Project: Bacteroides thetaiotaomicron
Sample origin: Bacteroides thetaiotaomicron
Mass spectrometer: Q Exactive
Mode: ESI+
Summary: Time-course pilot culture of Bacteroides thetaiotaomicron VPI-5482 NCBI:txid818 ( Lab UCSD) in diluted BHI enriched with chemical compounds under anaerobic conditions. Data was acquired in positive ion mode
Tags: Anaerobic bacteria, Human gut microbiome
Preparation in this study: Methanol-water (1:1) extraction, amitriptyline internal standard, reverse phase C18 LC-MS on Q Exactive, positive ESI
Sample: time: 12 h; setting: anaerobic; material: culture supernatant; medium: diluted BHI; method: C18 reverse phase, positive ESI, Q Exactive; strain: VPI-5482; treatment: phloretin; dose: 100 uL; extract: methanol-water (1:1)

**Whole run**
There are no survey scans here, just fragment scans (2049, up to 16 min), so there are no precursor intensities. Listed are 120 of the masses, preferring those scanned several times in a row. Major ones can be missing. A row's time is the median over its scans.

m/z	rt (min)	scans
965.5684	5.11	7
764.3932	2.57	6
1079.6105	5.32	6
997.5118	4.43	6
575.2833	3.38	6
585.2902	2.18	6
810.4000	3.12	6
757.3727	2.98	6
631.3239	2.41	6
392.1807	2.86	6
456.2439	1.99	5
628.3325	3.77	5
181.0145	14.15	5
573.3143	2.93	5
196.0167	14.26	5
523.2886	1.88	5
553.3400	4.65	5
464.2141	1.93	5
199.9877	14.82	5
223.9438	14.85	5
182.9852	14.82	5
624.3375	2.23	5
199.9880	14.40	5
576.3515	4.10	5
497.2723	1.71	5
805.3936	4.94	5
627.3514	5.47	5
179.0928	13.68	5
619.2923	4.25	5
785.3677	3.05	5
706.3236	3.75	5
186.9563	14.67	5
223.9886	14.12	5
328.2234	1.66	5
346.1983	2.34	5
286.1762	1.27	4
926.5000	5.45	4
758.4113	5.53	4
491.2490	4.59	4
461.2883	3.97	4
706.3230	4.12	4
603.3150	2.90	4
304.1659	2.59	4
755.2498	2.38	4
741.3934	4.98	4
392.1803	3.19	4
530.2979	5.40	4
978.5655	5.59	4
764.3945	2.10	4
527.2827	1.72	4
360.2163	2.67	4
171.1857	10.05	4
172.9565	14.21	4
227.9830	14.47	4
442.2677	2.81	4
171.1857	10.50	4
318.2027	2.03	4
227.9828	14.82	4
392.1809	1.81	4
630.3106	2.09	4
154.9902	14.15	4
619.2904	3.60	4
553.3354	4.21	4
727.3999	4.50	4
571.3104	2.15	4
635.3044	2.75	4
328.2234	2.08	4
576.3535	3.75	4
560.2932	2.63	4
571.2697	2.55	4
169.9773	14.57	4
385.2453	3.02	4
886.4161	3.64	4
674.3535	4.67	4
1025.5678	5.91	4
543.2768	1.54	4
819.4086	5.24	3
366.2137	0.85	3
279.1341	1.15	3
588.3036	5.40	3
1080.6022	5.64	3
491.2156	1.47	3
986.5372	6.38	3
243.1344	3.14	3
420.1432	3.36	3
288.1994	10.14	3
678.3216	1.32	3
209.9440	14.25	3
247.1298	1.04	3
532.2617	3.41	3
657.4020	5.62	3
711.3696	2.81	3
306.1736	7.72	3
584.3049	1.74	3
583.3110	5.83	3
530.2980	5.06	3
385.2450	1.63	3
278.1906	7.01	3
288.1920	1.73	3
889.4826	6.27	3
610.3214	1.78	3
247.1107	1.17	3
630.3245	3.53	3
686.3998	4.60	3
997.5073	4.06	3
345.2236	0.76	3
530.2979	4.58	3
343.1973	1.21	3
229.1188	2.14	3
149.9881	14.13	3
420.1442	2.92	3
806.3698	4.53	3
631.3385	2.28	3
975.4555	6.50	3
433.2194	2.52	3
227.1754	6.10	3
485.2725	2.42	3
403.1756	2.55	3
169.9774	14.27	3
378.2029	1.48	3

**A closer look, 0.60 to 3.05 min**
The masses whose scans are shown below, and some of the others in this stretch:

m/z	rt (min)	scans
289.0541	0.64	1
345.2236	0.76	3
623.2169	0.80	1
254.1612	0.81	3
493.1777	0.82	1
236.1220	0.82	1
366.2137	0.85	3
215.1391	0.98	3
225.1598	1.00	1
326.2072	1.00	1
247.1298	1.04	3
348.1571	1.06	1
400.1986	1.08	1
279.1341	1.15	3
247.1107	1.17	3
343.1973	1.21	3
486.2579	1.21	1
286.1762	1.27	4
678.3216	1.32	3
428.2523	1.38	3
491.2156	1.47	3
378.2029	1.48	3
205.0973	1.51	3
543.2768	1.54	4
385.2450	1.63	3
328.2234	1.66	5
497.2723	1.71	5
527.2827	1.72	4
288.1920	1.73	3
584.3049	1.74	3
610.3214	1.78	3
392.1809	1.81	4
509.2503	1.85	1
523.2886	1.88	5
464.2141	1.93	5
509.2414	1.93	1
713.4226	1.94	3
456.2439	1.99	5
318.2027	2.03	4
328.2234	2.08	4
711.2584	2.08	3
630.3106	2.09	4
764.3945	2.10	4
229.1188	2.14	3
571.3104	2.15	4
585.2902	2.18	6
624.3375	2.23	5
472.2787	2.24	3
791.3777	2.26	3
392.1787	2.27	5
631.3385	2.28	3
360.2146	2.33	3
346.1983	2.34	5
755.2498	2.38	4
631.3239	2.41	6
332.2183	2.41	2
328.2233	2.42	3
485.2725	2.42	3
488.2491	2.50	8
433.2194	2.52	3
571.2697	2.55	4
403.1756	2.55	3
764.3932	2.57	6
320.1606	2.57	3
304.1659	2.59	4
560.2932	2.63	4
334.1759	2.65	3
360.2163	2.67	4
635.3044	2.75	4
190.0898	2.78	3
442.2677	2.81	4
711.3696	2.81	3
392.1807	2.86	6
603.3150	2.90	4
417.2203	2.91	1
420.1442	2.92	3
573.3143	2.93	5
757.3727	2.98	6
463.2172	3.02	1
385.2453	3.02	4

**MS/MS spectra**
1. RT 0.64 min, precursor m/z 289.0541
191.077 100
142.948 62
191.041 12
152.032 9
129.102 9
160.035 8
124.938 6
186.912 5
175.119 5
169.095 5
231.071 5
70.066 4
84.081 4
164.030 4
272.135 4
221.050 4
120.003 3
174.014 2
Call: Losses from the precursor: H3PO4 to 191.077.

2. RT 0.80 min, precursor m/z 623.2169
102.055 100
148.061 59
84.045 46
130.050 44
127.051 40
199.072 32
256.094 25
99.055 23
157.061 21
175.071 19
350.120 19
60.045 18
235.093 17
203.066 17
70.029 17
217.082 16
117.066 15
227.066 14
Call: Candidate ion formulas, none certain: C20H40N4O16P+, score 0.38. Fragments with one fitting formula: 157.061 C6H9N2O3+, 148.061 C5H10NO4+, 130.050 C5H8NO3+, 127.051 C5H7N2O2+, 117.066 C4H9N2O2+, 102.055 C4H8NO2+, 99.055 C4H7N2O+, 84.045 C4H6NO+, 70.029 C3H4NO+, 60.045 C2H6NO+. Commonly read as 84.045 (glutamate or glutamine fragment), though other structures fit.

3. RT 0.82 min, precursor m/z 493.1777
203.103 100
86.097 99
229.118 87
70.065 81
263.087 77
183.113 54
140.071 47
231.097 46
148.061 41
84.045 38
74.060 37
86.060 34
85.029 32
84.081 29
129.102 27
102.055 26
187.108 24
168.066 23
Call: Tentative composition C18H29N4O12+. A better scan would help confirm this. Confidence 0.72.
Possible structures for C18H28N4O12 [M+H]+ (probability):
- 0.11 CC(O)C(N)C(=O)NC(CCC(=O)O)C(=O)NC(CC(=O)O)C(=O)NC(CCC(=O)O)C(=O)O (in silico)
- 0.89 not listed
Peak formulas, by exact mass:
- 70.065 C4H8N+
- 74.060 C3H8NO+
- 84.045 C4H6NO+
- 84.081 C5H10N+
- 85.029 C4H5O2+
- 86.060 C4H8NO+
- 86.097 C5H12N+
- 102.055 C4H8NO2+
- 129.102 C6H13N2O+
- 140.071 C7H10NO2+
- 148.061 C5H10NO4+
- 168.066 C8H10NO3+
- 183.113 C9H15N2O2+
- 187.108 C8H15N2O3+
- 203.103 C8H15N2O4+
- 229.118 C10H17N2O4+
- 231.097 C9H15N2O5+
- 263.087 C9H15N2O7+

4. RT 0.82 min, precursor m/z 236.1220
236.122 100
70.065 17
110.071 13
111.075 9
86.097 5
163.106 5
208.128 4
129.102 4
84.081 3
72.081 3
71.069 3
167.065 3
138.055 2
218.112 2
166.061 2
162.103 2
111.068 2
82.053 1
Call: [M+H]+ of C11H14N4O2, probably Cyclo(his-pro), O=C1C(Cc2cnc[nH]2)N=C(O)C2CCCN12. The selected precursor is its M+1 isotope peak. Confidence 0.83.

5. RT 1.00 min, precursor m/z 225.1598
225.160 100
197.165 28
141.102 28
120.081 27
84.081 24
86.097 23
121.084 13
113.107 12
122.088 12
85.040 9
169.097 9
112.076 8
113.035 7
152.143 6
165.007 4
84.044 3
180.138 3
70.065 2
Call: C12H21N2O2+; most likely C12H20N2O2 as [M+H]+. No structure assigned. Confidence 0.79.
Peak formulas, by exact mass:
- 70.065 C4H8N+
- 84.044 C4H6NO+
- 84.081 C5H10N+
- 85.040 C3H5N2O+
- 86.097 C5H12N+
- 112.076 C6H10NO+
- 113.035 C4H5N2O2+
- 113.107 C6H13N2+
- 120.081 C8H10N+
- 141.102 C7H13N2O+ loss of C5H8O
- 152.143 C10H18N+ loss of C2H3NO2
- 169.097 C8H13N2O2+ loss of C4H8
- 180.138 C11H18NO+ loss of CH3NO
- 197.165 C11H21N2O+ loss of CO
- 225.160 precursor

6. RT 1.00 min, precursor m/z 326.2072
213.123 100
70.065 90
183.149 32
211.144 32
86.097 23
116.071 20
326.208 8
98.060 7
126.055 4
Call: Tentatively Ile-Pro-Pro, CCC(C)C(N)C(=O)N1CCCC1C(=O)N1CCCC1C(=O)O or a related isomer (C16H27N3O4, [M+H]+). Confidence 0.57. Likely class: Polypeptides.
Peak formulas, by exact mass:
- 70.065 C4H8N+
- 86.097 C5H12N+
- 98.060 C5H8NO+
- 116.071 C5H10NO2+
- 126.055 C6H8NO2+
- 183.149 C10H19N2O+
- 211.144 C11H19N2O2+
- 213.123 C10H17N2O3+
- 326.208 precursor

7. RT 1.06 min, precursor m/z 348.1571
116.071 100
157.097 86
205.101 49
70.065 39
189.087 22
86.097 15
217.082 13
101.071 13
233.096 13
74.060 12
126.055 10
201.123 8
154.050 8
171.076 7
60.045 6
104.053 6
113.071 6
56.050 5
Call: Tentatively Thr-Met-Pro, CSCCC(NC(=O)C(N)C(C)O)C(=O)N1CCCC1C(=O)O or a related isomer (C14H25N3O5S, [M+H]+). Confidence 0.52.
Peak formulas, by exact mass:
- 56.050 C3H6N+
- 60.045 C2H6NO+
- 70.065 C4H8N+
- 74.060 C3H8NO+
- 86.097 C5H12N+
- 101.071 C4H9N2O+
- 104.053 C4H10NS+
- 113.071 C5H9N2O+
- 116.071 C5H10NO2+
- 126.055 C6H8NO2+
- 154.050 C7H8NO3+
- 157.097 C7H13N2O2+
- 171.076 C7H11N2O3+
- 189.087 C7H13N2O4+
- 201.123 C9H17N2O3+
- 205.101 C8H17N2O2S+
- 217.082 C8H13N2O5+
- 233.096 C9H17N2O3S+

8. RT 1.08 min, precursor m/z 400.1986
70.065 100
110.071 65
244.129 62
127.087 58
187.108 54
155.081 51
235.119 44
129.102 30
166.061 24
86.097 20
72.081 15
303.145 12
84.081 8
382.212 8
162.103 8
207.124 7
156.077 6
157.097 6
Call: [M+H]+ of C20H25N5O4; probably O=C(O)C(Cc1ccccc1)NC(=O)C(Cc1cnc[nH]1)NC(=O)C1CCCN1 or a near isomer. Confidence 0.71. Likely class: Polypeptides.
Peak formulas, by exact mass:
- 70.065 C4H8N+
- 72.081 C4H10N+
- 84.081 C5H10N+
- 86.097 C5H12N+
- 110.071 C5H8N3+
- 127.087 C6H11N2O+
- 129.102 C6H13N2O+
- 155.081 C7H11N2O2+
- 156.077 C6H10N3O2+
- 157.097 C7H13N2O2+
- 162.103 C9H12N3+
- 166.061 C7H8N3O2+
- 187.108 C8H15N2O3+
- 207.124 C10H15N4O+
- 235.119 C11H15N4O2+
- 244.129 C10H18N3O4+
- 303.145 C15H19N4O3+ loss of C5H7NO

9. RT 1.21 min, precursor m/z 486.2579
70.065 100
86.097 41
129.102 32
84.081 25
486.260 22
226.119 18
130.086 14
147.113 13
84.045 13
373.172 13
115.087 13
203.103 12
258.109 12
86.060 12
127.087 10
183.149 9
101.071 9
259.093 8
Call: Tentative composition C21H36N5O8+. A better scan would help confirm this. Confidence 0.61.
Peak formulas, by exact mass:
- 70.065 C4H8N+
- 84.045 C4H6NO+
- 84.081 C5H10N+
- 86.060 C4H8NO+
- 86.097 C5H12N+
- 101.071 C4H9N2O+
- 115.087 C5H11N2O+
- 127.087 C6H11N2O+
- 129.102 C6H13N2O+
- 130.086 C6H12NO2+
- 147.113 C6H15N2O2+
- 183.149 C10H19N2O+
- 203.103 C8H15N2O4+
- 226.119 C10H16N3O3+
- 258.109 C10H16N3O5+
- 259.093 C10H15N2O6+
- 373.172 C15H25N4O7+
- 486.260 precursor

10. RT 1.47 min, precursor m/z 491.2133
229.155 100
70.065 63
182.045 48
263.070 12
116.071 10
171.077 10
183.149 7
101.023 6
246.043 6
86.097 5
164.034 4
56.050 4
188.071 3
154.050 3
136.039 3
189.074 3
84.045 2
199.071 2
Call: Fragments with one fitting formula: 171.077 C7H11N2O3+, 116.071 C5H10NO2+, 101.023 C4H5O3+, 70.065 C4H8N+. Commonly read as 70.065 (proline immonium), though other structures fit.

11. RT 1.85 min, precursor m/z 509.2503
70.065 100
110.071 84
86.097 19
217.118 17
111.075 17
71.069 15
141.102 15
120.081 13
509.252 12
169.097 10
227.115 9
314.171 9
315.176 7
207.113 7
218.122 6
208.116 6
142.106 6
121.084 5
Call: Fragments with one fitting formula: 169.097 C8H13N2O2+, 141.102 C7H13N2O+, 120.081 C8H10N+, 110.071 C5H8N3+, 86.097 C5H12N+, 70.065 C4H8N+. Commonly read as 110.071 (histidine immonium), 86.097 (leucine or isoleucine immonium), 70.065 (proline immonium), though other structures fit.

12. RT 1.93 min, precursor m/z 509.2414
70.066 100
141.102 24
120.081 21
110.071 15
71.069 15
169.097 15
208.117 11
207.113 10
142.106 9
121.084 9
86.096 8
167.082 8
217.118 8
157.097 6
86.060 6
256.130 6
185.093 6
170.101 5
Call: Fragments with one fitting formula: 169.097 C8H13N2O2+, 167.082 C8H11N2O2+, 157.097 C7H13N2O2+, 141.102 C7H13N2O+, 120.081 C8H10N+, 110.071 C5H8N3+, 86.096 C5H12N+, 86.060 C4H8NO+, 70.066 C4H8N+. Commonly read as 120.081 (phenylalanine immonium), 70.066 (proline immonium), though other structures fit.

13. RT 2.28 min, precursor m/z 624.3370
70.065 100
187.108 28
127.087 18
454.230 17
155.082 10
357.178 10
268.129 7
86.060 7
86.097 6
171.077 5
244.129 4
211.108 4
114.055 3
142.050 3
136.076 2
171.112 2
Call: Fragments with one fitting formula: 171.077 C7H11N2O3+, 155.082 C7H11N2O2+, 127.087 C6H11N2O+, 86.097 C5H12N+, 86.060 C4H8NO+, 70.065 C4H8N+. Commonly read as 70.065 (proline immonium), though other structures fit.

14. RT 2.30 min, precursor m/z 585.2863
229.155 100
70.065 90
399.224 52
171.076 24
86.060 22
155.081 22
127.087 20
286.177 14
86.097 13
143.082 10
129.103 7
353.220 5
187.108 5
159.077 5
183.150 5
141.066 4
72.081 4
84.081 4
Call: Tentative composition C25H41N6O10+. Confidence 0.59.
Peak formulas, by exact mass:
- 70.065 C4H8N+
- 72.081 C4H10N+
- 84.081 C5H10N+
- 86.060 C4H8NO+
- 86.097 C5H12N+
- 127.087 C6H11N2O+
- 129.103 C6H13N2O+
- 141.066 C6H9N2O2+
- 143.082 C6H11N2O2+
- 155.081 C7H11N2O2+
- 159.077 C6H11N2O3+
- 171.076 C7H11N2O3+
- 183.150 C10H19N2O+
- 187.108 C8H15N2O3+
- 229.155 C11H21N2O3+
- 286.177 C13H24N3O4+

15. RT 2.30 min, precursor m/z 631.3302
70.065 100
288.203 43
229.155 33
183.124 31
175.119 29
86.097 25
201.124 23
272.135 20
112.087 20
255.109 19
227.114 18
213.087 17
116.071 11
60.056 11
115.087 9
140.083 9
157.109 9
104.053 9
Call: Tentative composition C27H47N6O11+. This spectrum alone may not be enough to confirm it. Confidence 0.66.
Peak formulas, by exact mass:
- 70.065 C4H8N+
- 86.097 C5H12N+
- 112.087 C5H10N3+
- 115.087 C5H11N2O+
- 116.071 C5H10NO2+
- 140.083 C6H10N3O+
- 157.109 C6H13N4O+
- 175.119 C6H15N4O2+
- 183.124 C8H15N4O+
- 201.124 C9H17N2O3+
- 213.087 C9H13N2O4+
- 227.114 C9H15N4O3+
- 229.155 C11H21N2O3+
- 255.109 C10H15N4O4+
- 272.135 C10H18N5O4+
- 288.203 C12H26N5O3+

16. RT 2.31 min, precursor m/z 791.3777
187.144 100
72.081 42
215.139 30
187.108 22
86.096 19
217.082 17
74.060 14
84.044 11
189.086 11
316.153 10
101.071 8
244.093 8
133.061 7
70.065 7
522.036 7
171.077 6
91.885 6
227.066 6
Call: C32H55N8O15+; most likely C32H54N8O15 as [M+H]+. No structure assigned. Confidence 0.90. Likely class: Carboxylic acids and derivatives.
Peak formulas, by exact mass:
- 70.065 C4H8N+
- 72.081 C4H10N+
- 74.060 C3H8NO+
- 84.044 C4H6NO+
- 86.096 C5H12N+
- 101.071 C4H9N2O+
- 133.061 C4H9N2O3+
- 171.077 C7H11N2O3+
- 187.108 C8H15N2O3+
- 187.144 C9H19N2O2+
- 189.086 C7H13N2O4+
- 215.139 C10H19N2O3+
- 217.082 C8H13N2O5+
- 227.066 C9H11N2O5+

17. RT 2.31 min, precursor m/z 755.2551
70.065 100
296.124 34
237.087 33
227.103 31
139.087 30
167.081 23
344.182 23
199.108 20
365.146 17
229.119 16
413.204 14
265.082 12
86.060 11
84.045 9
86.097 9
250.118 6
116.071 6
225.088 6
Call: Fragments with one fitting formula: 167.081 C8H11N2O2+, 139.087 C7H11N2O+, 116.071 C5H10NO2+, 86.097 C5H12N+, 86.060 C4H8NO+, 84.045 C4H6NO+, 70.065 C4H8N+. Commonly read as 70.065 (proline immonium), though other structures fit.

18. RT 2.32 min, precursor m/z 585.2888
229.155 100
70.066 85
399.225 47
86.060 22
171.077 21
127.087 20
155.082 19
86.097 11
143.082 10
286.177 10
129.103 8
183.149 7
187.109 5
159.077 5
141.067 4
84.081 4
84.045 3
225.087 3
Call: Tentative composition C25H41N6O10+. Confidence 0.59.
Peak formulas, by exact mass:
- 70.066 C4H8N+
- 86.060 C4H8NO+
- 86.097 C5H12N+
- 127.087 C6H11N2O+
- 129.103 C6H13N2O+
- 141.067 C6H9N2O2+
- 143.082 C6H11N2O2+
- 155.082 C7H11N2O2+
- 159.077 C6H11N2O3+
- 171.077 C7H11N2O3+
- 183.149 C10H19N2O+
- 187.109 C8H15N2O3+
- 229.155 C11H21N2O3+
- 399.225 C18H31N4O6+

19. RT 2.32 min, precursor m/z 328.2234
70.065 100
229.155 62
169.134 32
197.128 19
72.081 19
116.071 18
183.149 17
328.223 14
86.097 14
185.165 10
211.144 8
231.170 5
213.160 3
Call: Tentatively Diprotin B, CC(C)CC(NC(=O)C1CCCN1C(=O)C(N)C(C)C)C(=O)O or a related isomer (C16H29N3O4, [M+H]+). Confidence 0.52. Likely class: Carboxylic acids and derivatives.
Possible structures for C16H29N3O4 [M+H]+ (probability):
- 0.30 Diprotin B, CC(C)CC(NC(=O)C1CCCN1C(=O)C(N)C(C)C)C(=O)O
- 0.11 CCC(C)C(NC(=O)C1CCCN1C(=O)C(N)C(C)C)C(=O)O
- 0.59 not listed
Peak formulas, by exact mass:
- 70.065 C4H8N+
- 72.081 C4H10N+
- 86.097 C5H12N+
- 116.071 C5H10NO2+
- 169.134 C9H17N2O+
- 183.149 C10H19N2O+
- 185.165 C10H21N2O+
- 197.128 C10H17N2O2+
- 211.144 C11H19N2O2+
- 229.155 C11H21N2O3+ loss of C5H9NO
- 231.170 C11H23N2O3+ loss of C5H7NO
- 328.223 precursor

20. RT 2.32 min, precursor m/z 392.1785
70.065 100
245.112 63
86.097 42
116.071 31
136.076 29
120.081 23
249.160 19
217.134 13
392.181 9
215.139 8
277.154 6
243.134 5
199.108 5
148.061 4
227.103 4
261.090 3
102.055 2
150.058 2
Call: Fragments with one fitting formula: 136.076 C8H10NO+, 120.081 C8H10N+, 116.071 C5H10NO2+, 86.097 C5H12N+, 70.065 C4H8N+. Commonly read as 136.076 (tyrosine immonium), 120.081 (phenylalanine immonium), 86.097 (leucine or isoleucine immonium), though other structures fit.

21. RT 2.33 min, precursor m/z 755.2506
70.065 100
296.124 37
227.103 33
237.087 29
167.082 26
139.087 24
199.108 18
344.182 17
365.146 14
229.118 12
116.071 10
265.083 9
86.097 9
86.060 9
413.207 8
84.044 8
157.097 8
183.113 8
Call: Tentative composition C27H44N6O17P+. Confidence 0.53.
Peak formulas, by exact mass:
- 70.065 C4H8N+
- 84.044 C4H6NO+
- 86.060 C4H8NO+
- 86.097 C5H12N+
- 116.071 C5H10NO2+
- 139.087 C7H11N2O+
- 167.082 C8H11N2O2+
- 183.113 C9H15N2O2+
- 237.087 C11H13N2O4+
- 296.124 C13H18N3O5+

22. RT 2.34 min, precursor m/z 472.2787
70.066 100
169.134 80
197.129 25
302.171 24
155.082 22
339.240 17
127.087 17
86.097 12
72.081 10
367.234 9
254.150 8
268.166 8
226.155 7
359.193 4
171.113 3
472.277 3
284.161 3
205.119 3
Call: Candidate ion formulas, none certain: C24H39N3NaO5+, score 0.09. Fragments with one fitting formula: 169.134 C9H17N2O+, 155.082 C7H11N2O2+, 127.087 C6H11N2O+, 86.097 C5H12N+, 72.081 C4H10N+, 70.066 C4H8N+. Commonly read as 70.066 (proline immonium), though other structures fit.

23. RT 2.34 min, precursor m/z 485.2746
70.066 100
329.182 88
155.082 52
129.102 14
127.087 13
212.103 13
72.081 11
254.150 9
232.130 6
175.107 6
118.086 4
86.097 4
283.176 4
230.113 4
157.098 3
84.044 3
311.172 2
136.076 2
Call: C21H37N6O7+; most likely C21H36N6O7 as [M+H]+. No structure assigned. A better scan would help confirm this. Confidence 0.72.
Peak formulas, by exact mass:
- 70.066 C4H8N+
- 72.081 C4H10N+
- 118.086 C5H12NO2+
- 127.087 C6H11N2O+
- 129.102 C6H13N2O+
- 155.082 C7H11N2O2+
- 175.107 C7H15N2O3+
- 212.103 C9H14N3O3+
- 232.130 C9H18N3O4+
- 254.150 C12H20N3O3+
- 329.182 C14H25N4O5+

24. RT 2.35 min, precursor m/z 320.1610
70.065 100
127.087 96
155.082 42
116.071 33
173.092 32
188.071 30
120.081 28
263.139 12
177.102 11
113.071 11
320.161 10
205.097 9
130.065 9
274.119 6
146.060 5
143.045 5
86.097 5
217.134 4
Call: Tentatively Gly-Phe-Pro, NCC(=O)NC(Cc1ccccc1)C(=O)N1CCCC1C(=O)O or a related isomer (C16H21N3O4, [M+H]+). Confidence 0.52.
Possible structures for C16H21N3O4 [M+H]+ (probability):
- 0.34 Gly-Phe-Pro, NCC(=O)NC(Cc1ccccc1)C(=O)N1CCCC1C(=O)O
- 0.15 Gly-Pro-Phe, NCC(=O)N1CCCC1C(=O)NC(Cc1ccccc1)C(=O)O
- 0.51 not listed
Peak formulas, by exact mass:
- 70.065 C4H8N+
- 86.097 C5H12N+
- 113.071 C5H9N2O+
- 116.071 C5H10NO2+
- 120.081 C8H10N+
- 127.087 C6H11N2O+
- 130.065 C9H8N+
- 143.045 C5H7N2O3+
- 146.060 C9H8NO+
- 155.082 C7H11N2O2+
- 173.092 C7H13N2O3+
- 177.102 C10H13N2O+
- 188.071 C11H10NO2+
- 205.097 C11H13N2O2+
- 217.134 C13H17N2O+
- 263.139 C14H19N2O3+ loss of C2H3NO
- 274.119 C14H16N3O3+ loss of C2H6O
- 320.161 precursor

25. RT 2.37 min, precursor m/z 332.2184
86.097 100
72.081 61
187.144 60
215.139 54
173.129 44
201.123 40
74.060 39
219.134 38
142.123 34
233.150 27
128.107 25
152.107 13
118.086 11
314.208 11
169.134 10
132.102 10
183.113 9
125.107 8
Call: Tentatively Ile-Thr-Val, CCC(C)C(N)C(=O)NC(C(=O)NC(C(=O)O)C(C)C)C(C)O or a related isomer (C15H29N3O5, [M+H]+). Confidence 0.52.
Possible structures for C15H29N3O5 [M+H]+ (probability):
- 0.41 Ile-Thr-Val, CCC(C)C(N)C(=O)NC(C(=O)NC(C(=O)O)C(C)C)C(C)O
- 0.07 Leu-Thr-Val, CC(C)CC(N)C(=O)NC(C(=O)NC(C(=O)O)C(C)C)C(C)O
- 0.52 not listed
Peak formulas, by exact mass:
- 72.081 C4H10N+
- 74.060 C3H8NO+
- 86.097 C5H12N+
- 118.086 C5H12NO2+
- 125.107 C7H13N2+
- 128.107 C7H14NO+
- 132.102 C6H14NO2+
- 142.123 C8H16NO+
- 152.107 C9H14NO+
- 169.134 C9H17N2O+
- 173.129 C8H17N2O2+
- 183.113 C9H15N2O2+
- 187.144 C9H19N2O2+
- 201.123 C9H17N2O3+
- 215.139 C10H19N2O3+
- 219.134 C9H19N2O4+
- 233.150 C10H21N2O4+ loss of C5H9NO
- 314.208 C15H28N3O4+ loss of H2O

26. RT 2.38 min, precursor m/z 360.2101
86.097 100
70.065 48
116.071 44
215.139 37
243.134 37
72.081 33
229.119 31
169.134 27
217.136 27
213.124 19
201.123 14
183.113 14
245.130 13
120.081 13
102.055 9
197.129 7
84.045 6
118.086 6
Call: Fragments with one fitting formula: 169.134 C9H17N2O+, 120.081 C8H10N+, 118.086 C5H12NO2+, 116.071 C5H10NO2+, 102.055 C4H8NO2+, 86.097 C5H12N+, 84.045 C4H6NO+, 72.081 C4H10N+, 70.065 C4H8N+. Commonly read as 86.097 (leucine or isoleucine immonium), 70.065 (proline immonium), though other structures fit.

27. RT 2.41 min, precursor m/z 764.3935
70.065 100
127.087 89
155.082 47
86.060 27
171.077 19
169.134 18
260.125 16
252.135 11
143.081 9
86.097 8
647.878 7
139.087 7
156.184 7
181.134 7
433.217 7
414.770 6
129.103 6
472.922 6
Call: Tentative composition C34H54N9O11+. Confidence 0.58.
Peak formulas, by exact mass:
- 70.065 C4H8N+
- 86.060 C4H8NO+
- 86.097 C5H12N+
- 127.087 C6H11N2O+
- 129.103 C6H13N2O+
- 139.087 C7H11N2O+
- 143.081 C6H11N2O2+
- 155.082 C7H11N2O2+
- 169.134 C9H17N2O+
- 171.077 C7H11N2O3+
- 181.134 C10H17N2O+
- 252.135 C12H18N3O3+

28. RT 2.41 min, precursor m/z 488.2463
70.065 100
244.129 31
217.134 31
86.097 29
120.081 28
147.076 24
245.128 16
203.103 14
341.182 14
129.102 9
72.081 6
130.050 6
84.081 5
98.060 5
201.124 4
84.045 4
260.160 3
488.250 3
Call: Fragments with one fitting formula: 147.076 C5H11N2O3+, 130.050 C5H8NO3+, 129.102 C6H13N2O+, 120.081 C8H10N+, 86.097 C5H12N+, 84.081 C5H10N+, 72.081 C4H10N+, 70.065 C4H8N+. Commonly read as 120.081 (phenylalanine immonium), 86.097 (leucine or isoleucine immonium), 70.065 (proline immonium), though other structures fit.

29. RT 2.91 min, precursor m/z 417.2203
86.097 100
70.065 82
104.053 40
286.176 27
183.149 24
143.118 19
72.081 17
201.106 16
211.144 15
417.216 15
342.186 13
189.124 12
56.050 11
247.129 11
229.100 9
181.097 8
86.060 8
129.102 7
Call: Fragments with one fitting formula: 143.118 C7H15N2O+, 129.102 C6H13N2O+, 86.097 C5H12N+, 86.060 C4H8NO+, 72.081 C4H10N+, 70.065 C4H8N+, 56.050 C3H6N+. Commonly read as 86.097 (leucine or isoleucine immonium), 70.065 (proline immonium), though other structures fit.

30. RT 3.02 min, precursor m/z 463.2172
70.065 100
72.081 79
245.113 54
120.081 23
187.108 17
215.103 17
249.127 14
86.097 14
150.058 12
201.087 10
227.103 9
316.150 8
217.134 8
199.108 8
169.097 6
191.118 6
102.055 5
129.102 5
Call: Fragments with one fitting formula: 169.097 C8H13N2O2+, 120.081 C8H10N+, 102.055 C4H8NO2+, 86.097 C5H12N+, 72.081 C4H10N+, 70.065 C4H8N+. Commonly read as 120.081 (phenylalanine immonium), 70.065 (proline immonium), though other structures fit.

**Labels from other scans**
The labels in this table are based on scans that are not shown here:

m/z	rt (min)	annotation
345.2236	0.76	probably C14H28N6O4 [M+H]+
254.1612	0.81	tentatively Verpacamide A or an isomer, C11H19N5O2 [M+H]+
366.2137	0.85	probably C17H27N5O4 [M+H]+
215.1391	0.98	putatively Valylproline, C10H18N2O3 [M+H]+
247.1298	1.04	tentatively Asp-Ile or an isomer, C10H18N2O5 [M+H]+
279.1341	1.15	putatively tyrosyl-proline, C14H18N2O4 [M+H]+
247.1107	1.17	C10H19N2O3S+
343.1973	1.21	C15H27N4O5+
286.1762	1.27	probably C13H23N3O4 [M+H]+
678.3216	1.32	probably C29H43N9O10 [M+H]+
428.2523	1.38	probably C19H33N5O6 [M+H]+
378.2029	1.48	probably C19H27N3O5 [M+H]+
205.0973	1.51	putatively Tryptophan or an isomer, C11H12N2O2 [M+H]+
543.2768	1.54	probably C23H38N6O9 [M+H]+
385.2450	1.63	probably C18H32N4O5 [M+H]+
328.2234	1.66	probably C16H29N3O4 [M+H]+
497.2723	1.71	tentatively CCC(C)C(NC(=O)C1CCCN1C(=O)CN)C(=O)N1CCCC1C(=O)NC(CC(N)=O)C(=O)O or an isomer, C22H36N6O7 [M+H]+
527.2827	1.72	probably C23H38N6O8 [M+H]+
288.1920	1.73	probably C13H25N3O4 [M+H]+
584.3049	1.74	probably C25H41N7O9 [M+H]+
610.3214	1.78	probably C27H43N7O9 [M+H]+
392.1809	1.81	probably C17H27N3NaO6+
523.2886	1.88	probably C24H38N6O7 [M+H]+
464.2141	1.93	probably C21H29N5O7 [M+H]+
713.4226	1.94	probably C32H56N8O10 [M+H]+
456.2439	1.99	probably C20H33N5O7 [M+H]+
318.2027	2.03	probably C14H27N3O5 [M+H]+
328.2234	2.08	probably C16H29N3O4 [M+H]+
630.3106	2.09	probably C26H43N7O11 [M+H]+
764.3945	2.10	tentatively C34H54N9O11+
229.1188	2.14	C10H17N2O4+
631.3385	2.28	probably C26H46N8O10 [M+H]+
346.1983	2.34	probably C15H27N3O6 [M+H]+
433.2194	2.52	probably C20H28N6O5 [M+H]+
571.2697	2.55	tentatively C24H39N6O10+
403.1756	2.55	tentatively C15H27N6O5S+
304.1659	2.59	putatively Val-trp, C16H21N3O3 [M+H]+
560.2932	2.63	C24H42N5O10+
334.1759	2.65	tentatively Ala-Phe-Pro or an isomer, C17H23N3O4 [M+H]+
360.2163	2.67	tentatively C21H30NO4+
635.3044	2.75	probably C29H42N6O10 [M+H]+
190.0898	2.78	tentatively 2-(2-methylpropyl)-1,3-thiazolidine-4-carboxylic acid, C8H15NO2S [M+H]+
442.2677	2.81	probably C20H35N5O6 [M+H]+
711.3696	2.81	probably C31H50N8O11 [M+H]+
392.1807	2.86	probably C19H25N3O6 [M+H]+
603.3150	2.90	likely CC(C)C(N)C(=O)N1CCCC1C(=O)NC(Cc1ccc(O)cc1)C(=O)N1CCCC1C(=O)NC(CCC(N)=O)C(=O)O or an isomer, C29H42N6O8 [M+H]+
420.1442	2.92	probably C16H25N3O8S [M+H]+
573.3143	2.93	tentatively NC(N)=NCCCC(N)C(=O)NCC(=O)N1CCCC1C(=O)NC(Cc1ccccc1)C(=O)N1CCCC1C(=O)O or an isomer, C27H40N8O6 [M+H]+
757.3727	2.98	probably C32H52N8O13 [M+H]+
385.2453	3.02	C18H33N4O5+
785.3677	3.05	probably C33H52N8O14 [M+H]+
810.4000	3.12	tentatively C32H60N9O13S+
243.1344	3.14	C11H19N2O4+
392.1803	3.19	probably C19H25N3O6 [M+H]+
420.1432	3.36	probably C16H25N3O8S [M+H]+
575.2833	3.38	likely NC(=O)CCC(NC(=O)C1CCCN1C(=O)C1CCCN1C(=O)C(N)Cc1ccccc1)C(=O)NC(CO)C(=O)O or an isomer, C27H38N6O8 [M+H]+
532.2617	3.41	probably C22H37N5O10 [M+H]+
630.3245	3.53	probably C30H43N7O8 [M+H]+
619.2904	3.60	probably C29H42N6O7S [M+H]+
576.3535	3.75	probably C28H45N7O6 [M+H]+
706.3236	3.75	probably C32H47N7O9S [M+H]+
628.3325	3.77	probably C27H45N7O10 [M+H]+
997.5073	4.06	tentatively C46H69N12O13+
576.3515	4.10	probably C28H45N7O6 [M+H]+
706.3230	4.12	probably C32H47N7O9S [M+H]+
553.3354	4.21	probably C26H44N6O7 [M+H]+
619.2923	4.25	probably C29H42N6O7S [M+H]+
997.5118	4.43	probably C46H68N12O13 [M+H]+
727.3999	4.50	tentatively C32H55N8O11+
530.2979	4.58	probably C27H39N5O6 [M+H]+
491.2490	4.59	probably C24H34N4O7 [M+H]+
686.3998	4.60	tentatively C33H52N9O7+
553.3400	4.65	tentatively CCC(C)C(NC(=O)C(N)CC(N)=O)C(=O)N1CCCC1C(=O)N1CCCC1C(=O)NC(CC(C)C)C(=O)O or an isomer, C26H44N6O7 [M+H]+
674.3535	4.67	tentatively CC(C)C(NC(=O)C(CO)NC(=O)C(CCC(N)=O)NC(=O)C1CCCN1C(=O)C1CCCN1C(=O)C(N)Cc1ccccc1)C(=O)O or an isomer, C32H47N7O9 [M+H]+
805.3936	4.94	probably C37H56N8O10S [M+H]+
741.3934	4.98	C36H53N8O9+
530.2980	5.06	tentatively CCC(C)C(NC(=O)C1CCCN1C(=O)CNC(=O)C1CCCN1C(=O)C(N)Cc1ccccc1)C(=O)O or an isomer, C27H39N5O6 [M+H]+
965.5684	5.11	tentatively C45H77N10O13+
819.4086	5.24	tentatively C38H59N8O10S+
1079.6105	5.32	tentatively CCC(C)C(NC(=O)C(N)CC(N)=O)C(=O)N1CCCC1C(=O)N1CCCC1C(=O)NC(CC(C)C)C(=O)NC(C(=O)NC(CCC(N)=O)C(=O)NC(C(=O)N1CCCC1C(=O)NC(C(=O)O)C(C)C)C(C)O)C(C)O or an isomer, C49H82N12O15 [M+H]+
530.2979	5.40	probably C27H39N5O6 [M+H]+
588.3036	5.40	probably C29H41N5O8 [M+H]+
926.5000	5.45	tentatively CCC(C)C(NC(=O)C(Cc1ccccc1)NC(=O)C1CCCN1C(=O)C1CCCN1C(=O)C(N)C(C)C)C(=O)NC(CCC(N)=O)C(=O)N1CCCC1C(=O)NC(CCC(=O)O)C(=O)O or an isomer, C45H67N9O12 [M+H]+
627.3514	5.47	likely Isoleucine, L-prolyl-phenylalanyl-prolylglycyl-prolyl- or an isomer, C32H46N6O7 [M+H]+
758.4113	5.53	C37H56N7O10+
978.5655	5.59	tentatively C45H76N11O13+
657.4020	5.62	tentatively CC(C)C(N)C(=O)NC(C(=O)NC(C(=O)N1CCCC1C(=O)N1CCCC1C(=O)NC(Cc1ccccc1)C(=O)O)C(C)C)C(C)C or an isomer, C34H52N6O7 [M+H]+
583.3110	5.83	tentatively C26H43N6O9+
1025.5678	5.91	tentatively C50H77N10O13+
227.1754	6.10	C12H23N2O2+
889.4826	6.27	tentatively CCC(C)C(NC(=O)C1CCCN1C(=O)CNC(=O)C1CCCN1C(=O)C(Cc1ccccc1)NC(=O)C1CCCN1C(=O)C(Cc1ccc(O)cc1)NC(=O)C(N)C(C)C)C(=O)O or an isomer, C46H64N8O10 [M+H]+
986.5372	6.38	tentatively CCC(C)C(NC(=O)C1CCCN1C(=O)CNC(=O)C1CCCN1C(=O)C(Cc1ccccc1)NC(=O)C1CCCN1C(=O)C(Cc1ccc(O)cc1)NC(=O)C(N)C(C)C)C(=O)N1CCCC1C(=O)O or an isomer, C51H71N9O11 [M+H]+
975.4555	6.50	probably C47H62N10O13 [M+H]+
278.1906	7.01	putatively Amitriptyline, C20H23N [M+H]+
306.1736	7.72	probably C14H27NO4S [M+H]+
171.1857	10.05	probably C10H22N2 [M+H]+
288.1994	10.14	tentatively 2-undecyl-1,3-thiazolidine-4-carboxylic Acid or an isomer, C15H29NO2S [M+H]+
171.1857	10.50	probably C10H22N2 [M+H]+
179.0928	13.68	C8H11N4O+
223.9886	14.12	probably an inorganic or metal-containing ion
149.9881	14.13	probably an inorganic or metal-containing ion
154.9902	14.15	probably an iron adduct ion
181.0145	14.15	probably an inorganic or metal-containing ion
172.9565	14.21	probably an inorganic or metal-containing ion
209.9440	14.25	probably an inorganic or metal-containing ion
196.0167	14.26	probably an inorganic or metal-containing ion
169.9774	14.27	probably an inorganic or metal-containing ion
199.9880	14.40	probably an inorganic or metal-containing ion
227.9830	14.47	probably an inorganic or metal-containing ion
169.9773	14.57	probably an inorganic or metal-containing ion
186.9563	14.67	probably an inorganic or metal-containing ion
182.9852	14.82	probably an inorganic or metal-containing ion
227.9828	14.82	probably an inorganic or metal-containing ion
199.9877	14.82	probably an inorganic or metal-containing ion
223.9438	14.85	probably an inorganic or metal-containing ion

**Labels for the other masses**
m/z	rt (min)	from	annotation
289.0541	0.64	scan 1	unknown
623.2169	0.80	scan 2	unknown
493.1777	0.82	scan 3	tentatively C18H29N4O12+
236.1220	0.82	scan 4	perhaps an isotope peak of C11H15N4O2+
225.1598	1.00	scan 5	probably C12H20N2O2 [M+H]+
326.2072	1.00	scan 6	tentatively Ile-Pro-Pro or an isomer, C16H27N3O4 [M+H]+
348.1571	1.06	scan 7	tentatively Thr-Met-Pro or an isomer, C14H25N3O5S [M+H]+
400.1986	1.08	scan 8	likely O=C(O)C(Cc1ccccc1)NC(=O)C(Cc1cnc[nH]1)NC(=O)C1CCCN1 or an isomer, C20H25N5O4 [M+H]+
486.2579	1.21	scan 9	tentatively C21H36N5O8+
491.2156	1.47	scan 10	unknown
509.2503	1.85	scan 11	unknown
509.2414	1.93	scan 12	unknown
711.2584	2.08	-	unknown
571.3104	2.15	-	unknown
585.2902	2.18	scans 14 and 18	tentatively C25H41N6O10+
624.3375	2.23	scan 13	unknown
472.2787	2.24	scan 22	unknown
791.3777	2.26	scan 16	probably C32H54N8O15 [M+H]+
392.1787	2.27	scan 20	unknown
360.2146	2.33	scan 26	unknown
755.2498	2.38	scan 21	tentatively C27H44N6O17P+
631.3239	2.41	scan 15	tentatively C27H47N6O11+
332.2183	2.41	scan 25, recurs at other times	tentatively Ile-Thr-Val or an isomer, C15H29N3O5 [M+H]+ (perhaps background, or a peak's tail)
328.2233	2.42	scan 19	tentatively Diprotin B or an isomer, C16H29N3O4 [M+H]+
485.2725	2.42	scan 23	probably C21H36N6O7 [M+H]+
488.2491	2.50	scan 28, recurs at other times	unknown (perhaps background, or a peak's tail)
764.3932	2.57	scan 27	tentatively C34H54N9O11+
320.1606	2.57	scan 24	tentatively Gly-Phe-Pro or an isomer, C16H21N3O4 [M+H]+
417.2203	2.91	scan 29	unknown
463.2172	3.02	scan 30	unknown
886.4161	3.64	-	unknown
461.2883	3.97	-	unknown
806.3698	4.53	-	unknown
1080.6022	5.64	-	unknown